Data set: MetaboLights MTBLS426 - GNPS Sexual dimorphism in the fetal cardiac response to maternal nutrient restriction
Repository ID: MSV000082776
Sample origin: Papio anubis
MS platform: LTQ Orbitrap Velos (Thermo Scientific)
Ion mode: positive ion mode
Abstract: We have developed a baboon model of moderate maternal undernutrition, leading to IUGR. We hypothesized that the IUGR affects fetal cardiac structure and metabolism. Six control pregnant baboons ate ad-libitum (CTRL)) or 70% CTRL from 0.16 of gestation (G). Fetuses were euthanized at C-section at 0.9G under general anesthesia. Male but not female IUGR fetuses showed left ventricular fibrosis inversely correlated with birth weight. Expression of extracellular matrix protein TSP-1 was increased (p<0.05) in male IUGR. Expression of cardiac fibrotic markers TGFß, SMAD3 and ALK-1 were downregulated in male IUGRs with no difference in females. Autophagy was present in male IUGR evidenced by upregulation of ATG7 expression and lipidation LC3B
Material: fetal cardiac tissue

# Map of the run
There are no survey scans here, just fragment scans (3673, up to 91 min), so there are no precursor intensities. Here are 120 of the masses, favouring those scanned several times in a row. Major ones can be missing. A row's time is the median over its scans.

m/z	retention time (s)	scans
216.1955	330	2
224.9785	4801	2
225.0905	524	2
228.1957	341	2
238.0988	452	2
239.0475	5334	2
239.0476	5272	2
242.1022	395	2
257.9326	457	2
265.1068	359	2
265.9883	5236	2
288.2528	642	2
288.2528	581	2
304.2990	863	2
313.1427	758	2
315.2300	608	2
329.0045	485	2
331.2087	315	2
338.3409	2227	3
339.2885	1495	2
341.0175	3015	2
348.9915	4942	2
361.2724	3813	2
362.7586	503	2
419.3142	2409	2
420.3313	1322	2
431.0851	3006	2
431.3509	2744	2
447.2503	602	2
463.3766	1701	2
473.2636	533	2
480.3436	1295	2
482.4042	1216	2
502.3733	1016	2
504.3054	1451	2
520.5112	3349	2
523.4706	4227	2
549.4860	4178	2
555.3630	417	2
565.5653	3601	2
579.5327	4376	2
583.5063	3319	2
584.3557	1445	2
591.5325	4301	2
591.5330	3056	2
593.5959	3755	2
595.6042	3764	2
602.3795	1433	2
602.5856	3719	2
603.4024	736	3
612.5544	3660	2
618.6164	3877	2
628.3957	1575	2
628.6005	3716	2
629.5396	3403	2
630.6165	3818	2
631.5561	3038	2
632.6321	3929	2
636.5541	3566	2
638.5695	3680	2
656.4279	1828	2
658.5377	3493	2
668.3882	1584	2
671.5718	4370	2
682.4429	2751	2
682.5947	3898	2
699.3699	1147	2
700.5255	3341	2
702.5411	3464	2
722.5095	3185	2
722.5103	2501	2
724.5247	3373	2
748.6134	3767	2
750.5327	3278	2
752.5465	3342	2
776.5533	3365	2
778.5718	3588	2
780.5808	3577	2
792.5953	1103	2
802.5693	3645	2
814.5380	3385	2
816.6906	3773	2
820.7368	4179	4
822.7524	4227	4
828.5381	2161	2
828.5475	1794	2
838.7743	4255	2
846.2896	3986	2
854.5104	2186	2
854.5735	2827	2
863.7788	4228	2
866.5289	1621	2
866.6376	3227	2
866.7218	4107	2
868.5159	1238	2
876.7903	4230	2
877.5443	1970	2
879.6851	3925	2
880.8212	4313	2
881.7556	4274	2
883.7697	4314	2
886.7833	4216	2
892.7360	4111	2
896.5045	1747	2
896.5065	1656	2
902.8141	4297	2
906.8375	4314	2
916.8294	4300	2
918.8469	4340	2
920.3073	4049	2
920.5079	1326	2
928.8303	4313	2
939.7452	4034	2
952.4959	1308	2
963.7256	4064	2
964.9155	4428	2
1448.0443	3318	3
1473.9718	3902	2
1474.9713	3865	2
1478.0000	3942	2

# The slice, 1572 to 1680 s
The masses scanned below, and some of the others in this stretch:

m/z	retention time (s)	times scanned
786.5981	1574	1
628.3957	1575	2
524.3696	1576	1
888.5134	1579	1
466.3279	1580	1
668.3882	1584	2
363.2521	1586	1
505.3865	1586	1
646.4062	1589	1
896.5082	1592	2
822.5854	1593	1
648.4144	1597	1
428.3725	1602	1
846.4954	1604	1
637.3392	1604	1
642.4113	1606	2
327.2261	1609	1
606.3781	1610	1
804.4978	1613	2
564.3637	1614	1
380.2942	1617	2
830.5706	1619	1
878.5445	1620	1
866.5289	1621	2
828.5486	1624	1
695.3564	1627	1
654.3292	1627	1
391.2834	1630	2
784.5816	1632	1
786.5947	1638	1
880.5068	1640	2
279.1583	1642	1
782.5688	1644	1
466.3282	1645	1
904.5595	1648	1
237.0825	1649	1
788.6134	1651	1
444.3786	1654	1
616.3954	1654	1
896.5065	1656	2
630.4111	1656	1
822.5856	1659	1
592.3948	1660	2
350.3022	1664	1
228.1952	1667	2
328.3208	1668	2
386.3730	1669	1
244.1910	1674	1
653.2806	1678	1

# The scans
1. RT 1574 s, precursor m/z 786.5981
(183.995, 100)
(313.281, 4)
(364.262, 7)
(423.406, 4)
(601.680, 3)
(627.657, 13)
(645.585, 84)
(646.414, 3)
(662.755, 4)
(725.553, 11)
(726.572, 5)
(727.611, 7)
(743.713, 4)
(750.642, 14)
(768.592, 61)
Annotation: Lipid: PE 39:2 (C44H84NO8P, [M+H]+). Sum composition; the individual chains are not resolved.
Fragment ions:
m/z 768.592 C44H83NO7P+ (H2O lost)

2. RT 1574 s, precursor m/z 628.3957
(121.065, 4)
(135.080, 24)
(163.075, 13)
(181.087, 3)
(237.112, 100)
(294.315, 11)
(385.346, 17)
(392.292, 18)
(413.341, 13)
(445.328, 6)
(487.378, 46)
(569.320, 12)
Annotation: Tentatively the lipid PE 28:4 (C33H58NO8P, [M+H]+).
Fragment ions:
m/z 121.065 C8H9O+
m/z 135.080 C9H11O+
m/z 163.075 C10H11O2+
m/z 237.112 C13H17O4+
m/z 294.315 C20H40N+
m/z 385.346 C27H45O+
m/z 392.292 C20H43NO4P+
m/z 413.341 C28H45O2+
m/z 487.378 C31H51O4+ (C2H8NO4P lost)

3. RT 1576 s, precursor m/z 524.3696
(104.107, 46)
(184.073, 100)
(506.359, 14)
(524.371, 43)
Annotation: Level 3: LPC 18:0 | C26H54NO7P | [M+H]+. The spectrum gives chain length, not branching or attachment site.
Fragment ions:
m/z 104.107 C5H14NO+
m/z 184.073 C5H15NO4P+
m/z 506.359 C26H53NO6P+ (H2O lost)
m/z 524.371 precursor

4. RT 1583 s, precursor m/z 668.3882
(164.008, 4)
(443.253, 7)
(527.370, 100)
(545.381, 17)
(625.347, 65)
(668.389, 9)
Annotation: Tentatively the lipid PE 28:3;O (C33H60NO9P, [M+Na]+). Another ion of the same compound would help confirm this.
Fragment ions:
m/z 164.008 C2H8NNaO4P+
m/z 527.370 C31H52NaO5+ (C2H8NO4P lost)
m/z 625.347 C31H55NaO9P+ (C2H5N lost)
m/z 668.389 precursor

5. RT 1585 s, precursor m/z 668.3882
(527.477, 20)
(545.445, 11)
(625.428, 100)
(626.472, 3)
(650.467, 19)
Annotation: Ion formula probably C33H60NNaO9P+. Another ion of the same compound would help confirm this. Much of the strong signal is not assigned to this ion.

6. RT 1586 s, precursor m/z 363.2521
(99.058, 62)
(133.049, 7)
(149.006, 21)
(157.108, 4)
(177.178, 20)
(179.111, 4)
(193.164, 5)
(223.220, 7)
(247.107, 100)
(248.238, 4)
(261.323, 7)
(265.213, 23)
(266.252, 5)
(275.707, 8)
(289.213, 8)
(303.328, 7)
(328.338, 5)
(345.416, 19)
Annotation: Ion formula probably C22H35O4+. This scan alone may not settle the call. Much of the strong signal is not assigned to this ion.

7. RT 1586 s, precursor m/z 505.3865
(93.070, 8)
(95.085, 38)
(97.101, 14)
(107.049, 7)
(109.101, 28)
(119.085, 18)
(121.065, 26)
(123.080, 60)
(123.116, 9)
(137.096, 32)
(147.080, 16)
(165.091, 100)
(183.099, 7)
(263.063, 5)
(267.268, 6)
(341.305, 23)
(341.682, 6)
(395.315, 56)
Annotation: Ion formula probably C31H53O5+.
Fragment ions:
m/z 93.070 C7H9+
m/z 95.085 C7H11+
m/z 97.101 C7H13+
m/z 107.049 C7H7O+
m/z 109.101 C8H13+
m/z 119.085 C9H11+
m/z 121.065 C8H9O+
m/z 123.080 C8H11O+
m/z 123.116 C9H15+
m/z 137.096 C9H13O+
m/z 147.080 C10H11O+
m/z 165.091 C10H13O2+
m/z 267.268 C18H35O+
m/z 341.305 C21H41O3+ (C10H12O2 lost)
m/z 395.315 C24H43O4+ (C7H10O lost)

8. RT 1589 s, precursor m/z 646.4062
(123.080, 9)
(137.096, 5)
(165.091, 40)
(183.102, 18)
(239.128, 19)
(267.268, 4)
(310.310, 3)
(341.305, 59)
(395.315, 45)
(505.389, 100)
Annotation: Ion formula probably C33H61NO9P+.
Fragment ions:
m/z 123.080 C8H11O+
m/z 137.096 C9H13O+
m/z 165.091 C10H13O2+
m/z 183.102 C10H15O3+
m/z 239.128 C13H19O4+
m/z 341.305 C21H41O3+
m/z 395.315 C24H43O4+
m/z 505.389 C31H53O5+ (C2H8NO4P lost)

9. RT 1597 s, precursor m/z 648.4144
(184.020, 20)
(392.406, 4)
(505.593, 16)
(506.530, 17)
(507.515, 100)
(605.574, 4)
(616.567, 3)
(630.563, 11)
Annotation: Ion formula probably C33H61NO9P+. The selected precursor is its M+2 isotope peak.

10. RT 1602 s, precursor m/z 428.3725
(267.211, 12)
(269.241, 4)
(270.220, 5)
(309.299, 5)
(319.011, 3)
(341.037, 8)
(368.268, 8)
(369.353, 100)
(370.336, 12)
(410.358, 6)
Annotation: Ion formula probably C25H50NO4+. Much of the strong signal is not assigned to this ion.

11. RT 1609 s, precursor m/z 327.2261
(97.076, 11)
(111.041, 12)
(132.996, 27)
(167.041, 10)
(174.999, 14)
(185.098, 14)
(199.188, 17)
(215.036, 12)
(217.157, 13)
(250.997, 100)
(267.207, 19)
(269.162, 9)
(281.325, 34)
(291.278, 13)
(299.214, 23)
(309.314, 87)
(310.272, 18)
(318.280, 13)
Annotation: Precursor loses C2H4O2 to 267.207. Low-mass fragments fit 97.076 C5H9N2+.

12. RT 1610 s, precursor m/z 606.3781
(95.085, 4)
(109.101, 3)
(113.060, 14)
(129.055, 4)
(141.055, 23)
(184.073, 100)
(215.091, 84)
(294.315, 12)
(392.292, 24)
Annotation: Ranked ion formulas (unconfirmed): C37H52NO6+, score 0.57. Under C37H52NO6+: fragment formulas: 294.315 C20H40N+, 215.091 C10H15O5+, 141.055 C7H9O3+, 113.060 C6H9O2+, 95.085 C7H11+.

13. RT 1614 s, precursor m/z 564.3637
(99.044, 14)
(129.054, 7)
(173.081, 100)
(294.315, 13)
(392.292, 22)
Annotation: Likely formula C28H54NO8P ([M+H]+, ion C28H55NO8P+).
Fragment ions:
m/z 99.044 C5H7O2+
m/z 129.054 C6H9O3+
m/z 173.081 C8H13O4+
m/z 294.315 C20H40N+
m/z 392.292 C20H43NO4P+ (C8H12O4 lost)

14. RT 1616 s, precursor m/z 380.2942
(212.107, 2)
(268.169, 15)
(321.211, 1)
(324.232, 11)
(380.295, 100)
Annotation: Likely formula C26H37NO ([M+H]+, ion C26H38NO+).
Fragment ions:
m/z 212.107 C14H14NO+ (C12H24 lost)
m/z 268.169 C18H22NO+ (C8H16 lost)
m/z 324.232 C22H30NO+ (C4H8 lost)
m/z 380.295 precursor
Structure candidates for C26H37NO [M+H]+, most likely first:
2-phenyl-N-(2,4,6-tritert-butylphenyl)acetamide, CC(C)(C)c1cc(C(C)(C)C)c(NC(=O)Cc2ccccc2)c(C(C)(C)C)c1, p=22%
Cc1ccc(C(=O)Nc2c(C(C)(C)C)cc(C(C)(C)C)cc2C(C)(C)C)cc1 (in silico), p=4%
not listed, p=74%

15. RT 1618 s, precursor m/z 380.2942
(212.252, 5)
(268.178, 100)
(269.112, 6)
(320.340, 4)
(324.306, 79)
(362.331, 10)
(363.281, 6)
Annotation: Composition C26H38NO+; not identified further. This scan alone may not settle the call. Much of the strong signal is not assigned to this ion.

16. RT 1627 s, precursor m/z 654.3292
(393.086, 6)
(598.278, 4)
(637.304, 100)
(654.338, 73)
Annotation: Precursor loses NH3 to 637.304. Ranked ion formulas (unconfirmed): C30H56NO10S2+, score 0.18; C36H49ClN3O6+, score 0.11; C37H49KN3O5+, score 0.10.

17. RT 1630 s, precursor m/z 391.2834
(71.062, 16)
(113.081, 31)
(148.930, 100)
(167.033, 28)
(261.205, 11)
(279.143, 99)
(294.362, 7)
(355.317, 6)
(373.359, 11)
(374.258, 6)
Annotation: Ion formula probably C24H39O4+. Much of the strong signal is not assigned to this ion.

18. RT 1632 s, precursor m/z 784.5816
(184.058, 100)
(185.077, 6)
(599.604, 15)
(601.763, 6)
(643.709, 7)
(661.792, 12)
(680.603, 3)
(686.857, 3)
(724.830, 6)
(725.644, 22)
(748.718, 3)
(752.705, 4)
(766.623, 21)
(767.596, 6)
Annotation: Ion formula probably C44H83NO8P+.

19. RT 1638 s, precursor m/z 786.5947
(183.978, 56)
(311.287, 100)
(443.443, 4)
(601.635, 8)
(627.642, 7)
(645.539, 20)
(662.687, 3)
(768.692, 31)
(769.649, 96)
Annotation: Ion formula probably C44H85NO8P+. This scan alone may not settle the call.
Fragment ions:
m/z 443.443 C28H59O3+
m/z 645.539 C41H74O3P+

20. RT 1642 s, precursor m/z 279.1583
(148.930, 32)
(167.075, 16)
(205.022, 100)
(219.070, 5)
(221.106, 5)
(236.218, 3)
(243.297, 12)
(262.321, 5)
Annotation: Composition C16H23O4+; not identified further. This scan alone may not settle the call. Much of the strong signal is not assigned to this ion.

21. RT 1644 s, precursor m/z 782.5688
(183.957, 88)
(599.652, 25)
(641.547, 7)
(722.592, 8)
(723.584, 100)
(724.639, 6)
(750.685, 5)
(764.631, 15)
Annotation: Ion formula probably C44H81NO8P+.

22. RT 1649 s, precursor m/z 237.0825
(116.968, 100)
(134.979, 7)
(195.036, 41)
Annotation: Likely inorganic or metal-containing ion.

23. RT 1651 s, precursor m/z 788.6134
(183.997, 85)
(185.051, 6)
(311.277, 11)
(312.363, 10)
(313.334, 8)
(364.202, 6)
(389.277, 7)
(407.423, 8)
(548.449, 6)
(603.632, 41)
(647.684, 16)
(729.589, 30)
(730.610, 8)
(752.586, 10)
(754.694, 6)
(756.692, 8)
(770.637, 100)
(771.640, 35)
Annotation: Ion formula probably C44H87NO8P+. Much of the strong signal is not assigned to this ion.

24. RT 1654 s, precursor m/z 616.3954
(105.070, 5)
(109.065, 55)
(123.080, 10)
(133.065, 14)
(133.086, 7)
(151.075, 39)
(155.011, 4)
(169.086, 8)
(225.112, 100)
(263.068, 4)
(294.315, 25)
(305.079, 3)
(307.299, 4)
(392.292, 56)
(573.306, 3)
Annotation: Ion formula probably C32H59NO8P+.
Fragment ions:
m/z 105.070 C8H9+
m/z 109.065 C7H9O+
m/z 123.080 C8H11O+
m/z 133.065 C9H9O+
m/z 151.075 C9H11O2+
m/z 155.011 C3H8O5P+
m/z 169.086 C9H13O3+
m/z 225.112 C12H17O4+
m/z 294.315 C20H40N+
m/z 307.299 C21H39O+
m/z 392.292 C20H43NO4P+

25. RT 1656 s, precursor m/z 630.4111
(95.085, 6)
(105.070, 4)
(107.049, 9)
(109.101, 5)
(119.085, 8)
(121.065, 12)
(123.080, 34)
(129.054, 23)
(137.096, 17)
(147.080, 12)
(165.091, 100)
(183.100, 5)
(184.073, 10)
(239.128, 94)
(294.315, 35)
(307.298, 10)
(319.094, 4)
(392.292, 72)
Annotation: Ranked ion formulas (unconfirmed): C33H61NO8P+, score 0.78. Top candidate: [M+H]+ of C33H60NO8P. Under C33H61NO8P+: fragments: 392.292 C20H43NO4P+, 319.094 C13H20O7P+, 307.298 C21H39O+, 294.315 C20H40N+, 239.128 C13H19O4+, 184.073 C5H15NO4P+, 183.100 C10H15O3+, 165.091 C10H13O2+, 147.080 C10H11O+, 137.096 C9H13O+, 129.054 C6H9O3+, 123.080 C8H11O+, 121.065 C8H9O+, 119.085 C9H11+, 109.101 C8H13+, 107.049 C7H7O+, 95.085 C7H11+.

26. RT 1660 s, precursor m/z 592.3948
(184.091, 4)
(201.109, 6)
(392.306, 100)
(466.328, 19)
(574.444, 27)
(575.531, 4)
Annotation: Ion formula probably C30H59NO8P+. This scan alone may not settle the call.
Fragment ions:
m/z 466.328 C23H49NO6P+ (C7H10O2 lost)

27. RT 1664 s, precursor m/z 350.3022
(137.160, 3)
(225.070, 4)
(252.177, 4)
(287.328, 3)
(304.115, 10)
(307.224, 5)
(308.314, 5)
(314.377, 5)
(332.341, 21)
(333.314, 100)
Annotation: Ion formula probably C20H41NNaO2+. Another ion of the same compound would help confirm this. Much of the strong signal is not assigned to this ion.

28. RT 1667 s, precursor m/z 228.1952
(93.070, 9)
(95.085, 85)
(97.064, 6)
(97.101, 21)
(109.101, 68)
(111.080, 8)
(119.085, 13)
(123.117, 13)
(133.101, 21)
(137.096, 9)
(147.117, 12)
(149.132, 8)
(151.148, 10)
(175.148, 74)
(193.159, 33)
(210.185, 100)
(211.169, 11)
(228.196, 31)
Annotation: Composition C13H26NO2+; not identified further.
Fragment ions:
m/z 93.070 C7H9+
m/z 95.085 C7H11+ (C6H15NO2 lost)
m/z 97.064 C6H9O+ (C7H17NO lost)
m/z 97.101 C7H13+ (C6H13NO2 lost)
m/z 109.101 C8H13+ (C5H13NO2 lost)
m/z 111.080 C7H11O+ (C6H15NO lost)
m/z 119.085 C9H11+
m/z 123.117 C9H15+ (C4H11NO2 lost)
m/z 133.101 C10H13+
m/z 147.117 C11H15+
m/z 149.132 C11H17+
m/z 151.148 C11H19+ (C2H7NO2 lost)
m/z 175.148 C13H19+ (2 H2O + NH3 lost)
m/z 193.159 C13H21O+ (H2O + NH3 lost)
m/z 210.185 C13H24NO+ (H2O lost)
m/z 211.169 C13H23O2+ (NH3 lost)
m/z 228.196 precursor

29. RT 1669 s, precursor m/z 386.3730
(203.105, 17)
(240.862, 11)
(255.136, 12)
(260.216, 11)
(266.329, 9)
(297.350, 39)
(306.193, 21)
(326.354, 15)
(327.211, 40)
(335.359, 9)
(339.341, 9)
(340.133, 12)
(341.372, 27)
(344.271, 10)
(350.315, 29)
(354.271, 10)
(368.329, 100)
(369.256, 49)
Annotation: Precursor loses C2H4O2 to 326.354.

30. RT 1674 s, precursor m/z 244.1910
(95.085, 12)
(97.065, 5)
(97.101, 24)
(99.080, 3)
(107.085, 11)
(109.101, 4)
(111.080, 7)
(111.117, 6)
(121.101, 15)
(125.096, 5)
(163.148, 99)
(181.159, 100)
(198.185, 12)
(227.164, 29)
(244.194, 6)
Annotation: Composition C13H26NO3+; not identified further.
Fragment ions:
m/z 95.085 C7H11+ (C6H15NO3 lost)
m/z 97.065 C6H9O+ (C7H17NO2 lost)
m/z 97.101 C7H13+ (C6H13NO3 lost)
m/z 107.085 C8H11+
m/z 111.080 C7H11O+ (C6H15NO2 lost)
m/z 111.117 C8H15+ (C5H11NO3 lost)
m/z 121.101 C9H13+
m/z 125.096 C8H13O+ (C5H13NO2 lost)
m/z 163.148 C12H19+
m/z 181.159 C12H21O+ (CH5NO2 lost)
m/z 198.185 C12H24NO+ (CH2O2 lost)
m/z 227.164 C13H23O3+ (NH3 lost)

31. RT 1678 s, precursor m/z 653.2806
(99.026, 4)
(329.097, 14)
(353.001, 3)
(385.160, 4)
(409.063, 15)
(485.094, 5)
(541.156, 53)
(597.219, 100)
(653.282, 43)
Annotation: Precursor loses C4H8 to 597.219. Ranked ion formulas (unconfirmed): C36H40F3N2O6+, score 0.37.

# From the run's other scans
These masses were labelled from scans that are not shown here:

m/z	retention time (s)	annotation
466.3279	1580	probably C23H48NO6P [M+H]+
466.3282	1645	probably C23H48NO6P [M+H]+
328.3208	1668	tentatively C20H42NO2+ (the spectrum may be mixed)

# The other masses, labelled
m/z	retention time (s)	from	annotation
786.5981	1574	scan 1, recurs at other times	PE 39:2, C44H84NO8P [M+H]+ (perhaps background, or a peak's tail)
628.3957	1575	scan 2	tentatively PE 28:4, C33H58NO8P [M+H]+
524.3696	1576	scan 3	LPC 18:0, C26H54NO7P [M+H]+
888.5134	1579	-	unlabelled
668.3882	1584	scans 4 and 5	tentatively PE 28:3;O, C33H60NO9P [M+Na]+
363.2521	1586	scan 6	tentatively C22H35O4+ (the spectrum may be mixed)
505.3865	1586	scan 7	tentatively C31H53O5+
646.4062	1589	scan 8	tentatively C33H61NO9P+
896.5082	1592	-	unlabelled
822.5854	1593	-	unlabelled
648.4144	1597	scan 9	perhaps an isotope peak of C33H61NO9P+
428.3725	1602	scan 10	tentatively C25H50NO4+ (the spectrum may be mixed)
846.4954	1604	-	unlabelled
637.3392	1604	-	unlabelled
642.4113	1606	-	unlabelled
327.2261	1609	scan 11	unlabelled
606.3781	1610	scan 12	unlabelled
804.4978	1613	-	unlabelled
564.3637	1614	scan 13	probably C28H54NO8P [M+H]+
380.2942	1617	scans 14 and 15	probably C26H37NO [M+H]+
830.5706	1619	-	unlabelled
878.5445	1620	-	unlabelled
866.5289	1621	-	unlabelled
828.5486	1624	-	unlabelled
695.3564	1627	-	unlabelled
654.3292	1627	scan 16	unlabelled
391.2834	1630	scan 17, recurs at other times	tentatively C24H39O4+ (the spectrum may be mixed) (perhaps background, or a peak's tail)
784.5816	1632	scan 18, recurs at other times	tentatively C44H83NO8P+ (perhaps background, or a peak's tail)
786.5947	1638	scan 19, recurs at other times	tentatively C44H85NO8P+ (perhaps background, or a peak's tail)
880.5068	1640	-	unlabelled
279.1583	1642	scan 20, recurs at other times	probably C16H23O4+ (the spectrum may be mixed) (perhaps background, or a peak's tail)
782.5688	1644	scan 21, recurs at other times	tentatively C44H81NO8P+ (perhaps background, or a peak's tail)
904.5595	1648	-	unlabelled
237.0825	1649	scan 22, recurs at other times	probably an inorganic or metal-containing ion (perhaps background, or a peak's tail)
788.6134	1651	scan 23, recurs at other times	tentatively C44H87NO8P+ (the spectrum may be mixed) (perhaps background, or a peak's tail)
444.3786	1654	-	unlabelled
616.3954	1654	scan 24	tentatively C32H59NO8P+
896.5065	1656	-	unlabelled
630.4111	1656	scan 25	unlabelled
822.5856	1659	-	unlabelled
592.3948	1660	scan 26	tentatively C30H59NO8P+
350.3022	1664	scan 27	tentatively C20H41NNaO2+ (the spectrum may be mixed)
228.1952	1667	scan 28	C13H26NO2+
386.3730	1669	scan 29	unlabelled
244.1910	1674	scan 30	C13H26NO3+
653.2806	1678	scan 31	unlabelled